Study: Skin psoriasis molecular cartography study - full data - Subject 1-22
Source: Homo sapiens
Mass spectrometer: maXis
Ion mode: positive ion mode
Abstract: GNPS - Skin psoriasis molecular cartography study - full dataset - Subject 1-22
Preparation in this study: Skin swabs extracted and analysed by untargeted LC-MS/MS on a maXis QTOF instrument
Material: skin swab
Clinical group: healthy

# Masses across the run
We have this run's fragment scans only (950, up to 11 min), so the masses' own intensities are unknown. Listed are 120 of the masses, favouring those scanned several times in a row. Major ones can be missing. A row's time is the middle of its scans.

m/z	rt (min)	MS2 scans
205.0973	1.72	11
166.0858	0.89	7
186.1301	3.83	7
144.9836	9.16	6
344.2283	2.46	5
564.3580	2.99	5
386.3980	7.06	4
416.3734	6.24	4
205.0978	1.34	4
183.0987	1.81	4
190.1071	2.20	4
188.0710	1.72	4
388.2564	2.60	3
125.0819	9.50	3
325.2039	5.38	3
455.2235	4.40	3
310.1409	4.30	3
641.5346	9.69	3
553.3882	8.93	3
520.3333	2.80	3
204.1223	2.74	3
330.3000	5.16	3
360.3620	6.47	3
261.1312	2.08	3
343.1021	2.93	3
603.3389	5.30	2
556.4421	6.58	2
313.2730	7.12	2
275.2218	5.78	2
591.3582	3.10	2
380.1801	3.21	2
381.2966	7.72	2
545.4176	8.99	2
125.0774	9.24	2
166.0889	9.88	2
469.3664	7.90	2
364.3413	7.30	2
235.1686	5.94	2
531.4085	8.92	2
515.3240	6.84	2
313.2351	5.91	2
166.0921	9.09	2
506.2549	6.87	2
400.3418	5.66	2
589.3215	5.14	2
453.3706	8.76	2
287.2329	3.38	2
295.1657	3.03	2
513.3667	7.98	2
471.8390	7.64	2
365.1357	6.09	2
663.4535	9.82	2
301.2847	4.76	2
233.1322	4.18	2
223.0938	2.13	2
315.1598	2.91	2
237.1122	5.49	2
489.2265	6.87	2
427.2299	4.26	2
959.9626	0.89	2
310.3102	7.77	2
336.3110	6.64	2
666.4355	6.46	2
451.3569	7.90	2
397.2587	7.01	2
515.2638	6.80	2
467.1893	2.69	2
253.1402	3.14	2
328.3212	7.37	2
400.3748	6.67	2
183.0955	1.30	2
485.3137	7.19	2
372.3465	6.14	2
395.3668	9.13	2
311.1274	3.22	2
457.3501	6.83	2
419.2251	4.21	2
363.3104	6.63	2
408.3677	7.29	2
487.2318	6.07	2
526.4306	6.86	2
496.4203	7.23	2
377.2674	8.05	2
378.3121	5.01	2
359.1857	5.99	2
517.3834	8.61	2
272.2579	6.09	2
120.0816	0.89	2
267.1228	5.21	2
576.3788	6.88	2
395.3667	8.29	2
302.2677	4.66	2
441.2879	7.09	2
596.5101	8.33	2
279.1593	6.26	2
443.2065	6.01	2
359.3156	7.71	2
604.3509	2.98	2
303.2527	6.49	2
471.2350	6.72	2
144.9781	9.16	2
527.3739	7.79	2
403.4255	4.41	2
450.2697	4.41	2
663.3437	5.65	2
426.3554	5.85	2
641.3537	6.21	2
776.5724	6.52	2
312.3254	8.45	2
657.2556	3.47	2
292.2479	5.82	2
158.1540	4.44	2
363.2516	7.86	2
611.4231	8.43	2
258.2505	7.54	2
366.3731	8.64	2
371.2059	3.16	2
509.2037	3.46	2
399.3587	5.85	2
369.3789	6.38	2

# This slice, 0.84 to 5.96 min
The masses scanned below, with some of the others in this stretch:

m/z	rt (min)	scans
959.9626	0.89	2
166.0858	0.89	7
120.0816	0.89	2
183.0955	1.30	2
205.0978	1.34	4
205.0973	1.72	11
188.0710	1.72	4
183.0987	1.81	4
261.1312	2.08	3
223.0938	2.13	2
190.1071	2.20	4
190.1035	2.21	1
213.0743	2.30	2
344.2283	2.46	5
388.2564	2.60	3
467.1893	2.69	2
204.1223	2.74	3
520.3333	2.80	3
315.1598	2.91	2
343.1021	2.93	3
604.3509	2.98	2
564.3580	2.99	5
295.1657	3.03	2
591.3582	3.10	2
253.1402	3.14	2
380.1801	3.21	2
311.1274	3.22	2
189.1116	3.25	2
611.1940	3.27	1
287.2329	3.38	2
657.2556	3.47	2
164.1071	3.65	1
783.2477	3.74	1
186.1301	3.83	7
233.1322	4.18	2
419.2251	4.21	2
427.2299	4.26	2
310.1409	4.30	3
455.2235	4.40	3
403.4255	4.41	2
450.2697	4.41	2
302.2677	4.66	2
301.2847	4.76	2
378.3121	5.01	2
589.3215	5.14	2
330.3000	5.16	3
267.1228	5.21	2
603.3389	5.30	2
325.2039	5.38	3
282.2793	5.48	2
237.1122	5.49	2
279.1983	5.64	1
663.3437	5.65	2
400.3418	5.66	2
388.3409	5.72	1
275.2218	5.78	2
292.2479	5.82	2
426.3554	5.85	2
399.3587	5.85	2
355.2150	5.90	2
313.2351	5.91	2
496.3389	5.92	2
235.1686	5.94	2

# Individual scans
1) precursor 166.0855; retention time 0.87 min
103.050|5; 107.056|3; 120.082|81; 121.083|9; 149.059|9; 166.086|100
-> Best structure, with high confidence: Phenylalanine, NC(Cc1ccccc1)C(=O)O (C9H11NO2, [M+H]+).
Candidates for C9H11NO2 [M+H]+, with the chance of each: Phenylalanine, NC(Cc1ccccc1)C(=O)O, p=0.93 | not listed, p=0.07
Peak assignments: 120.082 = C8H10N+ phenylalanine immonium | 149.059 = C9H9O2+ | 166.086 = C9H12NO2+ (precursor)

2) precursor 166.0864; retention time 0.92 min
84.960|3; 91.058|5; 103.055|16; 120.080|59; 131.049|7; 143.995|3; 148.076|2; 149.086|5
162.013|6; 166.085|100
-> Best structure, with high confidence: Phenylalanine, NC(Cc1ccccc1)C(=O)O (C9H11NO2, [M+H]+).
Candidates for C9H11NO2 [M+H]+, with the chance of each: Phenylalanine, NC(Cc1ccccc1)C(=O)O, p=0.92 | not listed, p=0.08
Peak assignments: 103.055 = C8H7+ | 120.080 = C8H10N+ phenylalanine immonium | 131.049 = C9H7O+ | 148.076 = C9H10NO+ | 166.085 = C9H12NO2+ (precursor)

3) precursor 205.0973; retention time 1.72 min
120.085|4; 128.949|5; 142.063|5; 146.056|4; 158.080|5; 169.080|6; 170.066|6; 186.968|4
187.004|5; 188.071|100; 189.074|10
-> Likely formula C11H12N2O2 ([M+H]+, ion C11H13N2O2+).
Candidates for C11H12N2O2 [M+H]+, with the chance of each: Tryptophan, NC(Cc1c[nH]c2ccccc12)C(=O)O, p=0.44 | not listed, p=0.56
Peak assignments: 188.071 = C11H10NO2+

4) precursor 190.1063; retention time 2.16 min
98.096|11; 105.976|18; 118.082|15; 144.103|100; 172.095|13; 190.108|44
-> Ion formula C8H16NO4+; adduct and structure open. Likely class: Carboxylic acids and derivatives.
Peak assignments: 98.096 = C6H12N+ | 144.103 = C7H14NO2+ | 172.095 = C8H14NO3+ | 190.108 = C8H16NO4+ (precursor)

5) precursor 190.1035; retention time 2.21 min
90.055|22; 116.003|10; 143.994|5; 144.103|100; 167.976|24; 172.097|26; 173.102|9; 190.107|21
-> Formula: undetermined. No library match.

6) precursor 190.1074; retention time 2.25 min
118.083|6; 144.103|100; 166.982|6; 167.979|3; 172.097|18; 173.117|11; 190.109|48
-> Ion formula C8H16NO4+; adduct and structure open.
Peak assignments: 144.103 = C7H14NO2+ | 172.097 = C8H14NO3+ | 190.109 = C8H16NO4+ (precursor)

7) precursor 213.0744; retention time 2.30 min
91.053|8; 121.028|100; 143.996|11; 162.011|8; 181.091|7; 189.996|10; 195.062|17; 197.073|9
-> Tentative formulas, best first: C10H13O5+, score 0.64; C9H10N4NaO+, score 0.32. The first would be C10H12O5 as [M+H]+. Assuming C10H13O5+: peaks explained: 121.028 C7H5O2+, 91.053 C7H7+. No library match.

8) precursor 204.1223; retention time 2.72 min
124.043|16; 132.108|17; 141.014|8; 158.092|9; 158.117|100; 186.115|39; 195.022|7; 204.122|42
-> Ion formula C9H18NO4+; adduct and structure open.
Peak assignments: 158.117 = C8H16NO2+ | 204.122 = C9H18NO4+ (precursor)

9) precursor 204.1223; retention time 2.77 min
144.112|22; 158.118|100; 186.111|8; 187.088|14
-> Ion formula C9H18NO4+; adduct and structure open.
Peak assignments: 158.118 = C8H16NO2+ | 186.111 = C9H16NO3+

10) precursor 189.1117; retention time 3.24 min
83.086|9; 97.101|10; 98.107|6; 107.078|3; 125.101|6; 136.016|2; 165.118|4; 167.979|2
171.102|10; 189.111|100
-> Likely formula C9H16O4 ([M+H]+, ion C9H17O4+). Likely class: Fatty Acyls.
Candidates for C9H16O4 [M+H]+, with the chance of each: Azelaic acid, O=C(O)CCCCCCCC(=O)O, p=0.35 | not listed, p=0.65
Peak assignments: 83.086 = C6H11+ | 97.101 = C7H13+ | 171.102 = C9H15O3+ | 189.111 = C9H17O4+ (precursor)

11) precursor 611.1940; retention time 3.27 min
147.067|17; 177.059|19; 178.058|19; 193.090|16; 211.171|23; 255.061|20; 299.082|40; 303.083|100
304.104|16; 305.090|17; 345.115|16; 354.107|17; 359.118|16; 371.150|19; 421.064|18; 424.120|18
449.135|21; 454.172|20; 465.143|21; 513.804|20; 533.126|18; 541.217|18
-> Ion formula probably C28H35O15+. A better scan would help confirm this.

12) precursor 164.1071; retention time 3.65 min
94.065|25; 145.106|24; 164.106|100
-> Likely formula C10H13NO ([M+H]+, ion C10H14NO+). A better scan would help confirm this.
Candidates for C10H13NO [M+H]+, with the chance of each: 2-methyl-N-phenylpropanamide, CC(C)C(=O)Nc1ccccc1, p=0.25 | not listed, p=0.75
Peak assignments: 94.065 = C6H8N+ | 164.106 = C10H14NO+ (precursor)

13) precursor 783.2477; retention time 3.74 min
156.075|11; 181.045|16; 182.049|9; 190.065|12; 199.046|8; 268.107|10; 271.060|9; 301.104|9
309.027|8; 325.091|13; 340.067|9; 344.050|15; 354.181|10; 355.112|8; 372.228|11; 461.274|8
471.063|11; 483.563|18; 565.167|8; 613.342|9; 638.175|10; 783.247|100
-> Likely formula C37H44O17 ([M+Na]+, ion C37H44NaO17+). This ion alone may not settle the call.
Peak assignments: 199.046 = C5H11O8+ | 268.107 = C15H17NaO3+• | 271.060 = C15H11O5+ | 301.104 = C15H18NaO5+ | 344.050 = C15H13NaO8+• | 471.063 = C15H19O17+ | 783.247 = C37H44NaO17+ (precursor)

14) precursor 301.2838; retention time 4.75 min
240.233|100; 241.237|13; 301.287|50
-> Likely formula C17H36N2O2 ([M+H]+, ion C17H37N2O2+).
Candidates for C17H36N2O2 [M+H]+, with the chance of each: lauramidopropyl dimethylamine oxide, CCCCCCCCCCCC(=O)NCCC[N+](C)(C)[O-], p=0.35 | N-[3-(2-hydroxyethylamino)propyl]dodecanamide, CCCCCCCCCCCC(=O)NCCCNCCO, p=0.05 | not listed, p=0.60
Peak assignments: 240.233 = C15H30NO+ | 301.287 = C17H37N2O2+ (precursor)

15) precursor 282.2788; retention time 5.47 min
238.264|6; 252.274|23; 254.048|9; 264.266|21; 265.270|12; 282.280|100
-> Ion formula C18H36NO+; adduct and structure open.

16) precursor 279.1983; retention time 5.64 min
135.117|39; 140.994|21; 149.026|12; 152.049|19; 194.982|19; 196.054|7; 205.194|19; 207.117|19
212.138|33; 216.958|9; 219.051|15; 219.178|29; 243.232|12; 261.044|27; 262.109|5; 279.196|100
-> Neutral losses: C2H4O2 to 219.178. Low-mass fragments fit 135.117 C10H15+. Formula: undetermined. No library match.

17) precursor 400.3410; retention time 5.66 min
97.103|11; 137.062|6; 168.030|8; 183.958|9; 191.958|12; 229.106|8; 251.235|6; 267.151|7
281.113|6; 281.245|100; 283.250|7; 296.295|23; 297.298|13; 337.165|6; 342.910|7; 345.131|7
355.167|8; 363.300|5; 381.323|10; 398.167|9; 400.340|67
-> Ion formula C23H46NO4+; adduct and structure open.

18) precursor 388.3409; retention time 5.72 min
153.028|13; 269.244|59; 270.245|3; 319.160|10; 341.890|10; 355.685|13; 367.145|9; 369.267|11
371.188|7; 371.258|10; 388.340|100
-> Ion formula C22H46NO4+; adduct and structure open. A better scan would help confirm this. Much of the strong signal is not assigned to this ion.

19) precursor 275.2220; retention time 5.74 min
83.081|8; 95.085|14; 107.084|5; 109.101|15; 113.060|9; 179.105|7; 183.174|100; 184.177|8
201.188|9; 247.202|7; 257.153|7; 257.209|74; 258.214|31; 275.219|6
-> [M+H]+ of MG 12:0, C15H30O4.
Peak assignments: 95.085 = C7H11+ | 107.084 = C8H11+ | 109.101 = C8H13+ | 113.060 = C6H9O2+ | 183.174 = C12H23O+ | 257.209 = C15H29O3+ | 275.219 = C15H31O4+ (precursor)

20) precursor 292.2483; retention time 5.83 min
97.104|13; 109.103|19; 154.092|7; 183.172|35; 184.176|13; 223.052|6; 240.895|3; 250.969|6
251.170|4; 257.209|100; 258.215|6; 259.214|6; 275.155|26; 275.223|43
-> Elutes with scan 19, and together they fit one molecule, C15H30O4, as [M+H]+ there and [M+NH4]+ here. That would make the ion C15H34NO4+.
Peak assignments: 257.209 = C15H29O3+ | 275.223 = C15H31O4+

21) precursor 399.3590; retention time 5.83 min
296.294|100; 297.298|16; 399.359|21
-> Likely pendecamaine, CCCCCCCCCCCCCCCC(=O)NCCC[N+](C)(C)CC(=O)[O-] or a close isomer (C23H46N2O3, [M+H]+). Likely class: Carboxylic acids and derivatives.
Peak assignments: 296.294 = C19H38NO+ | 399.359 = C23H47N2O3+ (precursor)

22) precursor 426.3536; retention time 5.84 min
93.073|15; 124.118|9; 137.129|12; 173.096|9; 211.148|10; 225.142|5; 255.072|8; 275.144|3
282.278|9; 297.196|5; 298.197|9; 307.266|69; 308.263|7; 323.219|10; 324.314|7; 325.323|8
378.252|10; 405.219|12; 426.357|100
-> Ion formula probably C25H48NO4+. A better scan would help confirm this.

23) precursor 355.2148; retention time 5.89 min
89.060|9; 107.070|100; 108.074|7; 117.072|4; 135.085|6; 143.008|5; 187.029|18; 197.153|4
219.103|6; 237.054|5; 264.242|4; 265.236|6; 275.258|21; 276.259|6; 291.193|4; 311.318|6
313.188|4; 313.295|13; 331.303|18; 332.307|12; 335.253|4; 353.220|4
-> Likely formula C16H34O6S ([M+H]+, ion C16H35O6S+). A better scan would help confirm this.
Candidates for C16H34O6S [M+H]+, with the chance of each: 2-(2-dodecoxyethoxy)ethyl hydrogen sulfate, CCCCCCCCCCCCOCCOCCOS(=O)(=O)O, p=0.29 | dodecyl 2-(2-hydroxyethoxy)ethyl sulfate, CCCCCCCCCCCCOS(=O)(=O)OCCOCCO, p=0.09 | not listed, p=0.62
Peak assignments: 89.060 = C4H9O2+ | 107.070 = C4H11O3+ | 117.072 = C6H13S+ | 135.085 = C6H15OS+ | 275.258 = C16H35O3+

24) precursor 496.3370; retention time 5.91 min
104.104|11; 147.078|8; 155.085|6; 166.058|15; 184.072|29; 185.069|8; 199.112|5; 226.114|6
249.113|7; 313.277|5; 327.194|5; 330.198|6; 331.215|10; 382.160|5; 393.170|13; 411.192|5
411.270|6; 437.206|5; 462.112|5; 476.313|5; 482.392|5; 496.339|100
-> Ion formula C24H51NO7P+; adduct and structure open. A better scan would help confirm this.

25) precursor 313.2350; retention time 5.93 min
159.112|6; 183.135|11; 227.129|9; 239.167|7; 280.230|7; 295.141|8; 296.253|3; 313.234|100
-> Ion formula probably C18H33O4+. A better scan would help confirm this.

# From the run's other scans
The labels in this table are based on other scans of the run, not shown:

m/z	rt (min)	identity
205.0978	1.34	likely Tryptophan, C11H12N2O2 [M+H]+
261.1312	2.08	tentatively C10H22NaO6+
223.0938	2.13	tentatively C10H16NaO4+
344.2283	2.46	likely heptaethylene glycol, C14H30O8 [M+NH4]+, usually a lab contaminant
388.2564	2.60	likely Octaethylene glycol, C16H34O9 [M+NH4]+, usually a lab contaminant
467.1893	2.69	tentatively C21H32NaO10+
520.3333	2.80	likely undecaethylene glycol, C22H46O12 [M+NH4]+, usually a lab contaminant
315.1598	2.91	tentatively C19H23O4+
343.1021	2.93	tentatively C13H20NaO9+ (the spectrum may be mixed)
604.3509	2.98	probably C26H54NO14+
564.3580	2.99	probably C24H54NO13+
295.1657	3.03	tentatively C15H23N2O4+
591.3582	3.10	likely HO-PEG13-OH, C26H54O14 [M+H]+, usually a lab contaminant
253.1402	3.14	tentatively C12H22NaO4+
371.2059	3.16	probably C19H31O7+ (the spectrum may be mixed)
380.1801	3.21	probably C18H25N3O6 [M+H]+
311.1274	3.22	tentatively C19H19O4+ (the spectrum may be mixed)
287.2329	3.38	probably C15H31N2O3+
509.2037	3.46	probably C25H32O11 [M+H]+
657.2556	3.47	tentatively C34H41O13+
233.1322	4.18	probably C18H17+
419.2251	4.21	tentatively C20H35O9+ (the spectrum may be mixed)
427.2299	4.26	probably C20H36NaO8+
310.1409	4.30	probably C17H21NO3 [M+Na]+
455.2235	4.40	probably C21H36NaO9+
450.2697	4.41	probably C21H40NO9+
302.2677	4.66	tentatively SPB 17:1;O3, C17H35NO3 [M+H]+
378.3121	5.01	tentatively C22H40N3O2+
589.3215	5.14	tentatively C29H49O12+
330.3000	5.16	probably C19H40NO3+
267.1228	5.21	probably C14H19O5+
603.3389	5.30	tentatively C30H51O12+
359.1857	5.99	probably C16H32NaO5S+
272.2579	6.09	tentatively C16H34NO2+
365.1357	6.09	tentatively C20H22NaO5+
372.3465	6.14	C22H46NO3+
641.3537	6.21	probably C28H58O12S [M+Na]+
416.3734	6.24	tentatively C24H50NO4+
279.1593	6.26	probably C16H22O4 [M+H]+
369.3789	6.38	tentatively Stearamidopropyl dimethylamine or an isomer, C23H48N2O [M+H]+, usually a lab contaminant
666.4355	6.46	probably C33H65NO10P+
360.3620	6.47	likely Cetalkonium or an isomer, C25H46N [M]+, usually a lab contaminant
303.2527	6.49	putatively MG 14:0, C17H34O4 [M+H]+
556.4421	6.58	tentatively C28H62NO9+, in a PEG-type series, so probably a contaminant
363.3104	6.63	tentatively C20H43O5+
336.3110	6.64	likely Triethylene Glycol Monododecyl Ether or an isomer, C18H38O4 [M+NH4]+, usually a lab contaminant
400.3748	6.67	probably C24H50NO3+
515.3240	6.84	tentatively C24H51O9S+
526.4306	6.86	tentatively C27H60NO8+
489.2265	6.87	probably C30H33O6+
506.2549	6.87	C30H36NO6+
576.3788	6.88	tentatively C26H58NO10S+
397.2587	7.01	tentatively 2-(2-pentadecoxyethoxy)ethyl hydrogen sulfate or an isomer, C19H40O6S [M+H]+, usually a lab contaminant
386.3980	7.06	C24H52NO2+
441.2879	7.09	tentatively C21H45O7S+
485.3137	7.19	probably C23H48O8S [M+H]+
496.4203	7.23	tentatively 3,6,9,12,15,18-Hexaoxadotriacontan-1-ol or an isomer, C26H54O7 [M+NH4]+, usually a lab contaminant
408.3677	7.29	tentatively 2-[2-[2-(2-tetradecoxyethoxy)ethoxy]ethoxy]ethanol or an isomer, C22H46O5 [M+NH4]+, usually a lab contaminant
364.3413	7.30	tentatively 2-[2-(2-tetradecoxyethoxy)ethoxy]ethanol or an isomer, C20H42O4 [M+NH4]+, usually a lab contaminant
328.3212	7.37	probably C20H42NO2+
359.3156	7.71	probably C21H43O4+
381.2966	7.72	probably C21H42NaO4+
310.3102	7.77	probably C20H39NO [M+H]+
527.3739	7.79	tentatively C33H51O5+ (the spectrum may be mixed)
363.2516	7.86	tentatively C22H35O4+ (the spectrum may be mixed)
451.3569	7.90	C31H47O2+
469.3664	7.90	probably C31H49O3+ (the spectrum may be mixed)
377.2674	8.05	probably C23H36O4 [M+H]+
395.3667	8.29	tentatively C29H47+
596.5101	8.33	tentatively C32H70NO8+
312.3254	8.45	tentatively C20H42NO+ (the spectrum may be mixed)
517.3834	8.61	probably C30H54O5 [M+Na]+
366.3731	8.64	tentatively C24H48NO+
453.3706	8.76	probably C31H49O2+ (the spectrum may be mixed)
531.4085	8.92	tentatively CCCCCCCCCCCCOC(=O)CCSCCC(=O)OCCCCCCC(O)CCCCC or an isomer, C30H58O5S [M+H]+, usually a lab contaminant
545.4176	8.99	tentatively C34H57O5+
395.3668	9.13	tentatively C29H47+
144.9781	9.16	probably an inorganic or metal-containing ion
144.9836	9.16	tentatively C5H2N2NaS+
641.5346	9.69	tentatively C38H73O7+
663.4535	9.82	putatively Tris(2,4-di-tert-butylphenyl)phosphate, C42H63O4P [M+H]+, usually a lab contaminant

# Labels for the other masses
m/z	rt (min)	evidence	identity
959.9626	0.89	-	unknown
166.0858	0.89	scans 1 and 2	Phenylalanine, C9H11NO2 [M+H]+
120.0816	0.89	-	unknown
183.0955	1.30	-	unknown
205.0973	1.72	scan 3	probably C11H12N2O2 [M+H]+
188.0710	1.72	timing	probably [M+H-NH3]+ of the molecule that gives 205.0973 (C11H12N2O2)
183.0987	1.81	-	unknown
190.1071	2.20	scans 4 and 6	C8H16NO4+
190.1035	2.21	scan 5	unknown
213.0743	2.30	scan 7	unknown
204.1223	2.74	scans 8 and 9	C9H18NO4+
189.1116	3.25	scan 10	probably C9H16O4 [M+H]+
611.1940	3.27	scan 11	tentatively C28H35O15+
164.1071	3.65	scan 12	probably C10H13NO [M+H]+
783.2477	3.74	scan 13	probably C37H44O17 [M+Na]+
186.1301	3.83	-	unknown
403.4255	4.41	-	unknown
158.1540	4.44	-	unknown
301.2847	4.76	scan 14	probably C17H36N2O2 [M+H]+
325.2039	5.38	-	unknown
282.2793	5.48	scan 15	probably C18H36NO+
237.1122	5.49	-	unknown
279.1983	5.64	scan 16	unknown
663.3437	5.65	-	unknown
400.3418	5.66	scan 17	probably C23H46NO4+
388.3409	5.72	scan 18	probably C22H46NO4+ (the spectrum may be mixed)
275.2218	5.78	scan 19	MG 12:0, C15H30O4 [M+H]+
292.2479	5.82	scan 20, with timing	probably [M+NH4]+ of the molecule that gives 275.2218 (MG 12:0)
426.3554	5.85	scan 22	tentatively C25H48NO4+
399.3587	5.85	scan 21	likely pendecamaine or an isomer, C23H46N2O3 [M+H]+, usually a lab contaminant
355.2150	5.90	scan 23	probably C16H34O6S [M+H]+
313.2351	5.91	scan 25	tentatively C18H33O4+
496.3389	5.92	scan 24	probably C24H51NO7P+
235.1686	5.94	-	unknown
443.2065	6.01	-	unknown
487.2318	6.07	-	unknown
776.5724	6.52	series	likely a PEG-type polymer or detergent, in a series 44.026 Da apart in neutral mass
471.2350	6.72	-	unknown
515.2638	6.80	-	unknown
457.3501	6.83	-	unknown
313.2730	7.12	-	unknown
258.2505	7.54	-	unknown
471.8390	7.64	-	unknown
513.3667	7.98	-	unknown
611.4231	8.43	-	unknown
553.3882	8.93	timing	probably [M+Na]+ of the molecule that gives 531.4085 (tentatively CCCCCCCCCCCCOC(=O)CCSCCC(=O)OCCCCCCC(O)CCCCC or an isomer), usually a lab contaminant
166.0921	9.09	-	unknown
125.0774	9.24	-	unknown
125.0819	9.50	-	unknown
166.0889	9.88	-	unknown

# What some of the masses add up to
- At 1.72 min, 2 masses probably come from one molecule, C11H12N2O2: 205.0973 [M+H]+ and 188.0710 [M+H-NH3]+.
- At 5.78 min, 2 masses probably come from one molecule, MG 12:0 (C15H30O4): 275.2218 [M+H]+ and 292.2479 [M+NH4]+.
- At 8.92 min, 2 masses probably come from one molecule, tentatively CCCCCCCCCCCCOC(=O)CCSCCC(=O)OCCCCCCC(O)CCCCC or an isomer (C30H58O5S), usually a lab contaminant: 531.4085 [M+H]+ and 553.3882 [M+Na]+.